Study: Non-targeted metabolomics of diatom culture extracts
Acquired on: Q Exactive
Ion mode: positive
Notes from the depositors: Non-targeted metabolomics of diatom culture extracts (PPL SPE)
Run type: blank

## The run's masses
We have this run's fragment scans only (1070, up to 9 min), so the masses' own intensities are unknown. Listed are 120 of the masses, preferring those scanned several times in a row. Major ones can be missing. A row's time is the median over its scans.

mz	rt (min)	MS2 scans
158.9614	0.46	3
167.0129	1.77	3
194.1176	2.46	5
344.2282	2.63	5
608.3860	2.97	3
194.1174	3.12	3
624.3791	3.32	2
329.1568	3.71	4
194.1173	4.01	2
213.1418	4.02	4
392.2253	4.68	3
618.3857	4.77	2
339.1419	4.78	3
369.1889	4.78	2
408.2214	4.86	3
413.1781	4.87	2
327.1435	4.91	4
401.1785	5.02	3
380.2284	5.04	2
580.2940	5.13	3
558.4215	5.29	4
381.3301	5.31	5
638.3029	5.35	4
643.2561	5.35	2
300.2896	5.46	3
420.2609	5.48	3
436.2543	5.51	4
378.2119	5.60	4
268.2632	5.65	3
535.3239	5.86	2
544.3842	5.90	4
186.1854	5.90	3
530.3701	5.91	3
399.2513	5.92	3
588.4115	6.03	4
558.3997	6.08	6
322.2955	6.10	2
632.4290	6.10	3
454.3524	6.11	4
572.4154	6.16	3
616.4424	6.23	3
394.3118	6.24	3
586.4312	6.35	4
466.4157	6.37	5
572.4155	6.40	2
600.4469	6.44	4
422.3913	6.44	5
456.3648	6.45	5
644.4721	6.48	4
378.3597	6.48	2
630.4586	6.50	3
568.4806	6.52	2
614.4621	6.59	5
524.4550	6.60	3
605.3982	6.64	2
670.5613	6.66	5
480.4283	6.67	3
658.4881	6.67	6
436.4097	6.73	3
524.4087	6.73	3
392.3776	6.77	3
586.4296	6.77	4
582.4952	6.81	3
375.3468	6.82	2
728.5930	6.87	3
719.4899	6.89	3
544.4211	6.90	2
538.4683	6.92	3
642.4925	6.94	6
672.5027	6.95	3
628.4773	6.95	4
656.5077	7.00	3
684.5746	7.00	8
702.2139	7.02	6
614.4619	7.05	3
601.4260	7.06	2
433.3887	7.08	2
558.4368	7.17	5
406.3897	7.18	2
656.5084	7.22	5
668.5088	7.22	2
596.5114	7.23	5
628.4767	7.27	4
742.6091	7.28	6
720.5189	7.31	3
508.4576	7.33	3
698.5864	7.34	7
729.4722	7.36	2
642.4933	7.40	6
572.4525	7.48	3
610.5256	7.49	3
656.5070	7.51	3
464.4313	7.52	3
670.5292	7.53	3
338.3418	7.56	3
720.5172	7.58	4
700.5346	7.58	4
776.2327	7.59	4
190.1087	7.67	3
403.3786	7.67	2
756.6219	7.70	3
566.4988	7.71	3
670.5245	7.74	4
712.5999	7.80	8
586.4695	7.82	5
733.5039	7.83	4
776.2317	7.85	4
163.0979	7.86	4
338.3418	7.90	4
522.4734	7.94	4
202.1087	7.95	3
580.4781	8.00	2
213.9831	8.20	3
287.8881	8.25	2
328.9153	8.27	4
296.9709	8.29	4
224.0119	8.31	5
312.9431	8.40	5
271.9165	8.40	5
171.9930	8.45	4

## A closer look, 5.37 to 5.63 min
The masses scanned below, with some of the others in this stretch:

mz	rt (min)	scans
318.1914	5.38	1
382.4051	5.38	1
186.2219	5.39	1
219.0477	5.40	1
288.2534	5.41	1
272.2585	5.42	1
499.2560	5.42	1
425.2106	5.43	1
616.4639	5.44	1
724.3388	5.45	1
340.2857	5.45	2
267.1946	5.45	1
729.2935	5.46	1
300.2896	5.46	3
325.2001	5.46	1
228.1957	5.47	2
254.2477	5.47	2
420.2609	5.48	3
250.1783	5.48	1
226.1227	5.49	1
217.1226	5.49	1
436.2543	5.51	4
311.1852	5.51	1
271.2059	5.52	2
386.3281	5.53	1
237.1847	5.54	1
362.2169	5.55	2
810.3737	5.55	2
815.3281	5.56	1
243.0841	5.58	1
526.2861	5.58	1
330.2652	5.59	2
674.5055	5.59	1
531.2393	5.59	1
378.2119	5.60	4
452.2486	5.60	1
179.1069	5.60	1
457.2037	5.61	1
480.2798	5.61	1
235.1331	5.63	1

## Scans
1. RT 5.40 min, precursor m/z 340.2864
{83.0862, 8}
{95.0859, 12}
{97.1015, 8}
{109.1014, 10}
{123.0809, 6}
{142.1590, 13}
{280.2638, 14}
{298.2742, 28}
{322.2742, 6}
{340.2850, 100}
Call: Best ion formula, uncertain: C20H38NO3+.
Peak formulas, by exact mass:
- 83.0862 C6H11+
- 95.0859 C7H11+
- 97.1015 C7H13+
- 109.1014 C8H13+
- 123.0809 C8H11O+
- 142.1590 C9H20N+
- 280.2638 C18H34NO+ loss of C2H4O2
- 298.2742 C18H36NO2+ loss of C2H2O
- 322.2742 C20H36NO2+ loss of H2O
- 340.2850 precursor

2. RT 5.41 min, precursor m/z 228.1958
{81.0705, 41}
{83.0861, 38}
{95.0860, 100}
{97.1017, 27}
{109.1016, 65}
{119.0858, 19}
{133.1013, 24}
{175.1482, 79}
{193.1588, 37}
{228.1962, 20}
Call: The ion is C13H26NO2+.
Peak formulas, by exact mass:
- 81.0705 C6H9+
- 83.0861 C6H11+
- 95.0860 C7H11+
- 97.1017 C7H13+
- 109.1016 C8H13+
- 119.0858 C9H11+
- 133.1013 C10H13+
- 175.1482 C13H19+ loss of 2 H2O + NH3
- 193.1588 C13H21O+ loss of H2O + NH3
- 228.1962 precursor

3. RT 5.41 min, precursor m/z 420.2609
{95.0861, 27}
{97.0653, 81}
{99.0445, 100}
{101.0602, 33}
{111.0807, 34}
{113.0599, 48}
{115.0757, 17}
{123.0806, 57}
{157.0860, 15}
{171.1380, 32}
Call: C20H38NO8+; most likely C20H34O8 as [M+NH4]+. No structure assigned. This scan alone may not settle the call.
Peak formulas, by exact mass:
- 95.0861 C7H11+
- 97.0653 C6H9O+
- 99.0445 C5H7O2+
- 101.0602 C5H9O2+
- 111.0807 C7H11O+
- 113.0599 C6H9O2+
- 115.0757 C6H11O2+
- 123.0806 C8H11O+
- 157.0860 C8H13O3+
- 171.1380 C10H19O2+

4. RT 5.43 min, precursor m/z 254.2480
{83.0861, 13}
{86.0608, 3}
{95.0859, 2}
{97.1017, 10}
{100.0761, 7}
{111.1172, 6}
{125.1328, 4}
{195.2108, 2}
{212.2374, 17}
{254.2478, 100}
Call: The ion is C16H32NO+. Possibly formed in the source.
Peak formulas, by exact mass:
- 83.0861 C6H11+
- 86.0608 C4H8NO+
- 95.0859 C7H11+
- 97.1017 C7H13+
- 100.0761 C5H10NO+
- 111.1172 C8H15+
- 125.1328 C9H17+
- 195.2108 C14H27+ loss of C2H5NO
- 212.2374 C14H30N+ loss of C2H2O
- 254.2478 precursor

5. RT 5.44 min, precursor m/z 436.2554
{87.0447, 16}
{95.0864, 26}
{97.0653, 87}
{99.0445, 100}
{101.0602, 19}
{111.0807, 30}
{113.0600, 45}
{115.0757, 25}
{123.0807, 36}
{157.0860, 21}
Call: C20H38NO9+; most likely C20H34O9 as [M+NH4]+. No structure assigned.
Peak formulas, by exact mass:
- 87.0447 C4H7O2+
- 95.0864 C7H11+
- 97.0653 C6H9O+
- 99.0445 C5H7O2+
- 101.0602 C5H9O2+
- 111.0807 C7H11O+
- 113.0600 C6H9O2+
- 115.0757 C6H11O2+
- 123.0807 C8H11O+
- 157.0860 C8H13O3+

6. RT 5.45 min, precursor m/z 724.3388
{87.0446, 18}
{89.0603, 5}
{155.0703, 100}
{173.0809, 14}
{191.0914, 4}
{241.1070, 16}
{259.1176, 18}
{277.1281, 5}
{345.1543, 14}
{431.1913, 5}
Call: C32H54NO17+; most likely C32H50O17 as [M+NH4]+. No structure assigned.
Chance of each structure for C32H50O17 [M+NH4]+:
- CC(O)CC(=O)OC(C)CC(=O)OC(C)CC(=O)OC(C)CC(=O)OC(C)CC(=O)OC(C)CC(=O)OC(C)CC(=O)OC(C)CC(=O)O (in silico), p=24%
- something else, p=76%
Peak formulas, by exact mass:
- 87.0446 C4H7O2+
- 89.0603 C4H9O2+
- 155.0703 C8H11O3+
- 173.0809 C8H13O4+
- 191.0914 C8H15O5+
- 241.1070 C12H17O5+
- 259.1176 C12H19O6+
- 277.1281 C12H21O7+
- 345.1543 C16H25O8+
- 431.1913 C20H31O10+

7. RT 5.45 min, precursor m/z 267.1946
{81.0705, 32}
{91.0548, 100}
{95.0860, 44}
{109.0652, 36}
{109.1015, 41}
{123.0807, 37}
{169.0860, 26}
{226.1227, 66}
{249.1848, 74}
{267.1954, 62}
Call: The ion is C16H27O3+.
Peak formulas, by exact mass:
- 81.0705 C6H9+
- 91.0548 C7H7+
- 95.0860 C7H11+
- 109.0652 C7H9O+
- 109.1015 C8H13+
- 123.0807 C8H11O+
- 169.0860 C9H13O3+ loss of C7H14
- 249.1848 C16H25O2+ loss of H2O
- 267.1954 precursor

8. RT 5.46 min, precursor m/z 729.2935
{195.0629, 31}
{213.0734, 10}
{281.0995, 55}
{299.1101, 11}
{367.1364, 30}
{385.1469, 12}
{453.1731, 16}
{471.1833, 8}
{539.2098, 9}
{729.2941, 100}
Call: Elutes with scan 6, and together they fit one molecule, C32H50O17, as [M+NH4]+ there and [M+Na]+ here. That would make the ion C32H50NaO17+.
Chance of each structure for C32H50O17 [M+Na]+:
- CC(O)CC(=O)OC(C)CC(=O)OC(C)CC(=O)OC(C)CC(=O)OC(C)CC(=O)OC(C)CC(=O)OC(C)CC(=O)OC(C)CC(=O)O (in silico), p=23%
- something else, p=77%
Peak formulas, by exact mass:
- 195.0629 C8H12NaO4+
- 213.0734 C8H14NaO5+
- 281.0995 C12H18NaO6+
- 299.1101 C12H20NaO7+
- 367.1364 C16H24NaO8+
- 453.1731 C20H30NaO10+
- 471.1833 C20H32NaO11+
- 539.2098 C24H36NaO12+
- 729.2941 precursor

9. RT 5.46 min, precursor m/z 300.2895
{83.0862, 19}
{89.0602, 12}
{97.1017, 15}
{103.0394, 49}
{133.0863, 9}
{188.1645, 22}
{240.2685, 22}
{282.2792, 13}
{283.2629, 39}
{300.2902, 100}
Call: The ion is C18H38NO2+.
Peak formulas, by exact mass:
- 83.0862 C6H11+
- 97.1017 C7H13+
- 188.1645 C10H22NO2+
- 240.2685 C16H34N+ loss of C2H4O2
- 282.2792 C18H36NO+ loss of H2O
- 283.2629 C18H35O2+ loss of NH3
- 300.2902 precursor

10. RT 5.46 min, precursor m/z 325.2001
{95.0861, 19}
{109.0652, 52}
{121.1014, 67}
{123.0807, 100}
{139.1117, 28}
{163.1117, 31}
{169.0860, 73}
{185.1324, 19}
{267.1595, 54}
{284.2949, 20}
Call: The ion is C18H29O5+.
Peak formulas, by exact mass:
- 95.0861 C7H11+
- 109.0652 C7H9O+
- 121.1014 C9H13+
- 123.0807 C8H11O+
- 139.1117 C9H15O+
- 163.1117 C11H15O+
- 169.0860 C9H13O3+
- 267.1595 C15H23O4+ loss of C3H6O

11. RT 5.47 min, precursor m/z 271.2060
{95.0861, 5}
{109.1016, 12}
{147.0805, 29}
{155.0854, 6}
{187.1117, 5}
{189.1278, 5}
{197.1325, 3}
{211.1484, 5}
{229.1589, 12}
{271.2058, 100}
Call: The ion is C19H27O+.
Chance of each structure for C19H26O [M+H]+:
- CC(C)c1ccc2c(c1)C(=O)CC1C(C)CCCC21C (in silico), p=16%
- CC(C)c1ccc2c(c1)C(=O)C1C(C)(C)CCCC21C, p=7%
- something else, p=77%
Peak formulas, by exact mass:
- 95.0861 C7H11+
- 109.1016 C8H13+
- 147.0805 C10H11O+
- 155.0854 C12H11+
- 187.1117 C13H15O+ loss of C6H12
- 189.1278 C13H17O+ loss of C6H10
- 197.1325 C15H17+ loss of C4H10O
- 211.1484 C16H19+ loss of C3H8O
- 229.1589 C16H21O+ loss of C3H6
- 271.2058 precursor

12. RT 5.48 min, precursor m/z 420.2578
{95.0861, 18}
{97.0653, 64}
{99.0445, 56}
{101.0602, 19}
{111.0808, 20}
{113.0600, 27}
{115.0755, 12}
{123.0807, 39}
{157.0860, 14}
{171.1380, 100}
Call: C20H38NO8+; most likely C20H34O8 as [M+NH4]+. No structure assigned.
Peak formulas, by exact mass:
- 95.0861 C7H11+
- 97.0653 C6H9O+
- 99.0445 C5H7O2+
- 101.0602 C5H9O2+
- 111.0808 C7H11O+
- 113.0600 C6H9O2+
- 115.0755 C6H11O2+
- 123.0807 C8H11O+
- 157.0860 C8H13O3+
- 171.1380 C10H19O2+

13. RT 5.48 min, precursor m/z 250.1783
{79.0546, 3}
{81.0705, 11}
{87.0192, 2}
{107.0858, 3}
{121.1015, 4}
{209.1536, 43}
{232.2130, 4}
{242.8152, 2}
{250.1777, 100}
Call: Tentatively 13-aminotridec-8-enoic acid, NCCCCC=CCCCCCCC(=O)O or a related isomer (C13H25NO2, [M+Na]+). This ion alone may not settle the call.
Peak formulas, by exact mass:
- 79.0546 C6H7+
- 81.0705 C6H9+
- 107.0858 C8H11+
- 121.1015 C9H13+
- 209.1536 C13H21O2+
- 250.1777 precursor

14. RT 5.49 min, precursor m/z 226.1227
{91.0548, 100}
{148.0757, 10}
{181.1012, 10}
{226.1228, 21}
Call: The ion is C15H16NO+.
Peak formulas, by exact mass:
- 91.0548 C7H7+
- 148.0757 C9H10NO+ loss of C6H6
- 181.1012 C14H13+ loss of CH3NO
- 226.1228 precursor

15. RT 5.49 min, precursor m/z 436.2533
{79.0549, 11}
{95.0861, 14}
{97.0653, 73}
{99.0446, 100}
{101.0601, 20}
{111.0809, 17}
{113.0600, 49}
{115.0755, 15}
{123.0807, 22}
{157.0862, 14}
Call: C20H38NO9+; most likely C20H34O9 as [M+NH4]+. No structure assigned.
Peak formulas, by exact mass:
- 79.0549 C6H7+
- 95.0861 C7H11+
- 97.0653 C6H9O+
- 99.0446 C5H7O2+
- 101.0601 C5H9O2+
- 111.0809 C7H11O+
- 113.0600 C6H9O2+
- 115.0755 C6H11O2+
- 123.0807 C8H11O+
- 157.0862 C8H13O3+

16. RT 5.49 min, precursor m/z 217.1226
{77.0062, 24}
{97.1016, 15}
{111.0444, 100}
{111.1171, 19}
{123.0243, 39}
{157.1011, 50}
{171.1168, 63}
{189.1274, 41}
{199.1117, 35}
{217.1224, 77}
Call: The ion is C14H17O2+.
Peak formulas, by exact mass:
- 97.1016 C7H13+
- 111.0444 C6H7O2+
- 157.1011 C12H13+ loss of C2H4O2
- 171.1168 C13H15+ loss of CH2O2
- 189.1274 C13H17O+ loss of CO
- 199.1117 C14H15O+ loss of H2O
- 217.1224 precursor

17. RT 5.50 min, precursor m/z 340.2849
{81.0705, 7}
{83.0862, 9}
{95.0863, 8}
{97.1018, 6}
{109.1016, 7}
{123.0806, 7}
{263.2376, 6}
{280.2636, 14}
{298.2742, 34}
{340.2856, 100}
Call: The ion is C20H38NO3+.
Peak formulas, by exact mass:
- 81.0705 C6H9+
- 83.0862 C6H11+
- 95.0863 C7H11+
- 97.1018 C7H13+
- 109.1016 C8H13+
- 123.0806 C8H11O+
- 263.2376 C18H31O+ loss of C2H7NO2
- 280.2636 C18H34NO+ loss of C2H4O2
- 298.2742 C18H36NO2+ loss of C2H2O
- 340.2856 precursor

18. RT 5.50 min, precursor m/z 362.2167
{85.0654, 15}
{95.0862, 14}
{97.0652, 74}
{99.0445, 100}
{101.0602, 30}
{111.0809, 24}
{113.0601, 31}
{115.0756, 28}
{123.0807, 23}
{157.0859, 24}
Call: C17H32NO7+; most likely C17H28O7 as [M+NH4]+. No structure assigned.
Peak formulas, by exact mass:
- 85.0654 C5H9O+
- 95.0862 C7H11+
- 97.0652 C6H9O+
- 99.0445 C5H7O2+
- 101.0602 C5H9O2+
- 111.0809 C7H11O+
- 113.0601 C6H9O2+
- 115.0756 C6H11O2+
- 123.0807 C8H11O+
- 157.0859 C8H13O3+

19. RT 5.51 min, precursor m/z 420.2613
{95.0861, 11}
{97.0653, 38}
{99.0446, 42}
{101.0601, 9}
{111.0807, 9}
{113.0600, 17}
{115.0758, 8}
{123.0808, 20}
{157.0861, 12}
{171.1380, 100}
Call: C20H38NO8+; most likely C20H34O8 as [M+NH4]+. No structure assigned.
Peak formulas, by exact mass:
- 95.0861 C7H11+
- 97.0653 C6H9O+
- 99.0446 C5H7O2+
- 101.0601 C5H9O2+
- 111.0807 C7H11O+
- 113.0600 C6H9O2+
- 115.0758 C6H11O2+
- 123.0808 C8H11O+
- 157.0861 C8H13O3+
- 171.1380 C10H19O2+

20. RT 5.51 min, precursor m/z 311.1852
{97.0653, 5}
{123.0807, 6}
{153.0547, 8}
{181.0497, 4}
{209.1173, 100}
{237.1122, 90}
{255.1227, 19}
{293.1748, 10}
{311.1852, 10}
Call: The ion is C17H27O5+.
Peak formulas, by exact mass:
- 97.0653 C6H9O+
- 123.0807 C8H11O+
- 153.0547 C8H9O3+
- 181.0497 C9H9O4+
- 209.1173 C12H17O3+
- 237.1122 C13H17O4+ loss of C4H10O
- 255.1227 C13H19O5+ loss of C4H8
- 293.1748 C17H25O4+ loss of H2O
- 311.1852 precursor

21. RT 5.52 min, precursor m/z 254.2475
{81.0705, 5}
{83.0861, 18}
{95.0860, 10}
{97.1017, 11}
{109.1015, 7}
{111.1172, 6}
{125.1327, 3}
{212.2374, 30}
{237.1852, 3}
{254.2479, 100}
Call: The ion is C16H32NO+.
Peak formulas, by exact mass:
- 81.0705 C6H9+
- 83.0861 C6H11+
- 95.0860 C7H11+
- 97.1017 C7H13+
- 109.1015 C8H13+
- 111.1172 C8H15+
- 125.1327 C9H17+
- 212.2374 C14H30N+ loss of C2H2O
- 254.2479 precursor

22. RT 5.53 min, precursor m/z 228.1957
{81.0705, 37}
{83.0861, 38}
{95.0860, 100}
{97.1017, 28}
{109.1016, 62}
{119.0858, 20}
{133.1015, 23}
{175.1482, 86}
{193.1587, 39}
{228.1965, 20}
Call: The ion is C13H26NO2+.
Peak formulas, by exact mass:
- 81.0705 C6H9+
- 83.0861 C6H11+
- 95.0860 C7H11+
- 97.1017 C7H13+
- 109.1016 C8H13+
- 119.0858 C9H11+
- 133.1015 C10H13+
- 175.1482 C13H19+ loss of 2 H2O + NH3
- 193.1587 C13H21O+ loss of H2O + NH3
- 228.1965 precursor

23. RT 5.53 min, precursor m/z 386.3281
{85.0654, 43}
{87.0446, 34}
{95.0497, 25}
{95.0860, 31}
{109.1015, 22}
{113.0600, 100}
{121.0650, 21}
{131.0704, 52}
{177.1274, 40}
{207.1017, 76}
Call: C22H44NO4+; most likely C22H40O4 as [M+NH4]+. No structure assigned.
Peak formulas, by exact mass:
- 85.0654 C5H9O+
- 87.0446 C4H7O2+
- 95.0497 C6H7O+
- 95.0860 C7H11+
- 109.1015 C8H13+
- 113.0600 C6H9O2+
- 121.0650 C8H9O+
- 131.0704 C6H11O3+
- 177.1274 C12H17O+

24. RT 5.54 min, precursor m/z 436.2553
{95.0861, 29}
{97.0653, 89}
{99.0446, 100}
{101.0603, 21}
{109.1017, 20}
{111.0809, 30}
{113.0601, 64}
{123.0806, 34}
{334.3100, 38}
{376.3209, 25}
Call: C20H38NO9+; most likely C20H34O9 as [M+NH4]+. No structure assigned.
Peak formulas, by exact mass:
- 95.0861 C7H11+
- 97.0653 C6H9O+
- 99.0446 C5H7O2+
- 101.0603 C5H9O2+
- 109.1017 C8H13+
- 111.0809 C7H11O+
- 113.0601 C6H9O2+
- 123.0806 C8H11O+

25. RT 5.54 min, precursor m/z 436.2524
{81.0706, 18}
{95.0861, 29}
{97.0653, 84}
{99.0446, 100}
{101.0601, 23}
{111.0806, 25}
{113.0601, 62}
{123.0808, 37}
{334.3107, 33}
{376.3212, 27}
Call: C20H38NO9+; most likely C20H34O9 as [M+NH4]+. No structure assigned.
Peak formulas, by exact mass:
- 81.0706 C6H9+
- 95.0861 C7H11+
- 97.0653 C6H9O+
- 99.0446 C5H7O2+
- 101.0601 C5H9O2+
- 111.0806 C7H11O+
- 113.0601 C6H9O2+
- 123.0808 C8H11O+

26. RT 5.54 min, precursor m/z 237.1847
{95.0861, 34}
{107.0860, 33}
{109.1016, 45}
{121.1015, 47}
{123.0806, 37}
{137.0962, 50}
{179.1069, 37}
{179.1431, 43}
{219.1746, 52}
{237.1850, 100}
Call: The ion is C15H25O2+.
Peak formulas, by exact mass:
- 95.0861 C7H11+
- 107.0860 C8H11+
- 109.1016 C8H13+
- 121.1015 C9H13+
- 123.0806 C8H11O+
- 137.0962 C9H13O+
- 179.1069 C11H15O2+ loss of C4H10
- 179.1431 C12H19O+ loss of C3H6O
- 219.1746 C15H23O+ loss of H2O
- 237.1850 precursor

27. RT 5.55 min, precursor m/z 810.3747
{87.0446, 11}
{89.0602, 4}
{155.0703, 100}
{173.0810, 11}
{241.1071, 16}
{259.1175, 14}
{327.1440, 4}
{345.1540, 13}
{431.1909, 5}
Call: [M+NH4]+ of C36H56O19, probably CC(O)CC(=O)OC(C)CC(=O)OC(C)CC(=O)OC(C)CC(=O)OC(C)CC(=O)OC(C)CC(=O)OC(C)CC(=O)OC(C)CC(=O)OC(C)CC(=O)O. Likely class: Carboxylic acids and derivatives.
Chance of each structure for C36H56O19 [M+NH4]+:
- CC(O)CC(=O)OC(C)CC(=O)OC(C)CC(=O)OC(C)CC(=O)OC(C)CC(=O)OC(C)CC(=O)OC(C)CC(=O)OC(C)CC(=O)OC(C)CC(=O)O, p=75%
- something else, p=25%
Peak formulas, by exact mass:
- 87.0446 C4H7O2+
- 89.0602 C4H9O2+
- 155.0703 C8H11O3+
- 173.0810 C8H13O4+
- 241.1071 C12H17O5+
- 259.1175 C12H19O6+
- 327.1440 C16H23O7+
- 345.1540 C16H25O8+
- 431.1909 C20H31O10+

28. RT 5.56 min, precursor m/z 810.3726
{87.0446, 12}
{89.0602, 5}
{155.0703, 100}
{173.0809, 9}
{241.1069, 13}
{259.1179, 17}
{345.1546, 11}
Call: [M+NH4]+ of C36H56O19, probably CC(O)CC(=O)OC(C)CC(=O)OC(C)CC(=O)OC(C)CC(=O)OC(C)CC(=O)OC(C)CC(=O)OC(C)CC(=O)OC(C)CC(=O)OC(C)CC(=O)O.
Chance of each structure for C36H56O19 [M+NH4]+:
- CC(O)CC(=O)OC(C)CC(=O)OC(C)CC(=O)OC(C)CC(=O)OC(C)CC(=O)OC(C)CC(=O)OC(C)CC(=O)OC(C)CC(=O)OC(C)CC(=O)O, p=75%
- something else, p=25%
Peak formulas, by exact mass:
- 87.0446 C4H7O2+
- 89.0602 C4H9O2+
- 155.0703 C8H11O3+
- 173.0809 C8H13O4+
- 241.1069 C12H17O5+
- 259.1179 C12H19O6+
- 345.1546 C16H25O8+

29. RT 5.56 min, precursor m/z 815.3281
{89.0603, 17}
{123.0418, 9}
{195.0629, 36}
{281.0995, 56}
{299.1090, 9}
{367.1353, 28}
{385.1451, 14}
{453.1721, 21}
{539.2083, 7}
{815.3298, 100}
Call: Comes out with scan 27, and the two masses fit one molecule, C36H56O19, as [M+NH4]+ there and [M+Na]+ here. [M+Na]+ of C36H56O19, probably CC(O)CC(=O)OC(C)CC(=O)OC(C)CC(=O)OC(C)CC(=O)OC(C)CC(=O)OC(C)CC(=O)OC(C)CC(=O)OC(C)CC(=O)OC(C)CC(=O)O. Likely class: Carboxylic acids and derivatives.
Chance of each structure for C36H56O19 [M+Na]+:
- CC(O)CC(=O)OC(C)CC(=O)OC(C)CC(=O)OC(C)CC(=O)OC(C)CC(=O)OC(C)CC(=O)OC(C)CC(=O)OC(C)CC(=O)OC(C)CC(=O)O, p=76%
- something else, p=24%
Peak formulas, by exact mass:
- 89.0603 C4H9O2+
- 123.0418 C5H8NaO2+
- 195.0629 C8H12NaO4+
- 281.0995 C12H18NaO6+
- 299.1090 C21H15O2+
- 367.1353 C25H19O3+
- 385.1451 C25H21O4+
- 453.1721 C20H30NaO10+
- 815.3298 precursor

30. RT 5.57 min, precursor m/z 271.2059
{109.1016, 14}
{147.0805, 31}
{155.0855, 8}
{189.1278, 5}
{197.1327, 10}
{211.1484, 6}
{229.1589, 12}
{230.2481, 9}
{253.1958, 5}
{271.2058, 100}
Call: The ion is C19H27O+.
Chance of each structure for C19H26O [M+H]+:
- CC(C)c1ccc2c(c1)C(=O)CC1C(C)CCCC21C (in silico), p=16%
- CC(C)c1ccc2c(c1)C(=O)C1C(C)(C)CCCC21C, p=7%
- something else, p=77%
Peak formulas, by exact mass:
- 109.1016 C8H13+
- 147.0805 C10H11O+
- 155.0855 C12H11+
- 189.1278 C13H17O+ loss of C6H10
- 197.1327 C15H17+ loss of C4H10O
- 211.1484 C16H19+ loss of C3H8O
- 229.1589 C16H21O+ loss of C3H6
- 253.1958 C19H25+ loss of H2O
- 271.2058 precursor

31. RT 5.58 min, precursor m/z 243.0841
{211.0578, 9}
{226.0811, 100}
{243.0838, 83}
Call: C15H15OS+; most likely C15H14OS as [M+H]+. No structure assigned.
Chance of each structure for C15H14OS [M+H]+:
- 9,9-dimethylthioxanthene 10-oxide, CC1(C)c2ccccc2S(=O)c2ccccc21, p=10%
- 2,7-dimethyl-9H-thioxanthene 10-oxide, Cc1ccc2c(c1)Cc1cc(C)ccc1S2=O, p=7%
- 2-ethyl-8-methyldibenzothiophene 5-oxide, CCc1ccc2c(c1)-c1cc(C)ccc1S2=O, p=4%
- 1,2-dimethyl-9H-thioxanthene 10-oxide, Cc1ccc2c(c1C)Cc1ccccc1S2=O, p=4%
- something else, p=75%
Peak formulas, by exact mass:
- 211.0578 C14H11S+ loss of CH4O
- 226.0811 C15H14S+•
- 243.0838 precursor

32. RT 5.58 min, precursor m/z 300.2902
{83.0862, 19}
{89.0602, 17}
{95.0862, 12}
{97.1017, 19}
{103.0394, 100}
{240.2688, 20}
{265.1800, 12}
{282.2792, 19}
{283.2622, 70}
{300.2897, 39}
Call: The ion is C18H38NO2+.

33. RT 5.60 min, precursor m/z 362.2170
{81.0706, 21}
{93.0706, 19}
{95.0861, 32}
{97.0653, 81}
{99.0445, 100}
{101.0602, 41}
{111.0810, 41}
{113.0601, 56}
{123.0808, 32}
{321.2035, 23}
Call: C17H32NO7+; most likely C17H28O7 as [M+NH4]+. No structure assigned.
Peak formulas, by exact mass:
- 81.0706 C6H9+
- 93.0706 C7H9+
- 95.0861 C7H11+
- 97.0653 C6H9O+
- 99.0445 C5H7O2+
- 101.0602 C5H9O2+
- 111.0810 C7H11O+
- 113.0601 C6H9O2+
- 123.0808 C8H11O+

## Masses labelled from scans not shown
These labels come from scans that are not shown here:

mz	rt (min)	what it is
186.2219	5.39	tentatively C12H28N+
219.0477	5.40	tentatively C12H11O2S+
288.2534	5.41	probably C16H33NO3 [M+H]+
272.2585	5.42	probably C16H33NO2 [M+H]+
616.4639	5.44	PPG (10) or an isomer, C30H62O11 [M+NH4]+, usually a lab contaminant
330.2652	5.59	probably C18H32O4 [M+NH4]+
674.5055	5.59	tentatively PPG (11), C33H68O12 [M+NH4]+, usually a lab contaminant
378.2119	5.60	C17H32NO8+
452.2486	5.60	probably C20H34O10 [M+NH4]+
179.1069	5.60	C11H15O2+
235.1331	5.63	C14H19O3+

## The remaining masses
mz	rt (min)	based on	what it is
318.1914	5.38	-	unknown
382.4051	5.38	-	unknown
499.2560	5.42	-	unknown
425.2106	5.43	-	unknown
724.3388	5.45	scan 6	probably C32H50O17 [M+NH4]+
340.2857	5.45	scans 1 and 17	tentatively C20H38NO3+
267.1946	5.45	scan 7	C16H27O3+
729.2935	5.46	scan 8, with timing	probably [M+Na]+ of the molecule that gives 724.3388 (C32H50O17)
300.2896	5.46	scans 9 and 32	C18H38NO2+
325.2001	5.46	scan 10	C18H29O5+
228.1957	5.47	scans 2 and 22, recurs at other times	C13H26NO2+ (perhaps background, or a peak's tail)
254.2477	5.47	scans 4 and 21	C16H32NO+
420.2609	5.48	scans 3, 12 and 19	probably C20H34O8 [M+NH4]+
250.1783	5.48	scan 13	tentatively 13-aminotridec-8-enoic acid or an isomer, C13H25NO2 [M+Na]+
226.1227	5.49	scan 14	C15H16NO+
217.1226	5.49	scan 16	C14H17O2+
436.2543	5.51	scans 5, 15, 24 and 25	probably C20H34O9 [M+NH4]+
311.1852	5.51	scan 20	C17H27O5+
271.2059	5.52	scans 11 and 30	C19H27O+
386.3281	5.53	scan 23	probably C22H40O4 [M+NH4]+
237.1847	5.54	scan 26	C15H25O2+
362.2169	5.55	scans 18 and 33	probably C17H28O7 [M+NH4]+
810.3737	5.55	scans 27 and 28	likely CC(O)CC(=O)OC(C)CC(=O)OC(C)CC(=O)OC(C)CC(=O)OC(C)CC(=O)OC(C)CC(=O)OC(C)CC(=O)OC(C)CC(=O)OC(C)CC(=O)O, C36H56O19 [M+NH4]+, usually a lab contaminant
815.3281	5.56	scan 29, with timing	probably [M+Na]+ of the molecule that gives 810.3737 (C36H56O19), usually a lab contaminant
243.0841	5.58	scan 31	probably C15H14OS [M+H]+
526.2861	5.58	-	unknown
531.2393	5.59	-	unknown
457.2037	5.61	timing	probably [M+Na]+ of the molecule that gives 452.2486 (C20H34O10)
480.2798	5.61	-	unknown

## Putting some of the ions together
- At 5.45 min, 2 masses probably come from one molecule, C32H50O17: 724.3388 [M+NH4]+ and 729.2935 [M+Na]+.
- At 5.55 min, 2 masses probably come from one molecule, likely CC(O)CC(=O)OC(C)CC(=O)OC(C)CC(=O)OC(C)CC(=O)OC(C)CC(=O)OC(C)CC(=O)OC(C)CC(=O)OC(C)CC(=O)OC(C)CC(=O)O (C36H56O19), usually a lab contaminant: 810.3737 [M+NH4]+ and 815.3281 [M+Na]+.
- At 5.60 min, 2 masses probably come from one molecule, C20H34O10: 452.2486 [M+NH4]+ and 457.2037 [M+Na]+.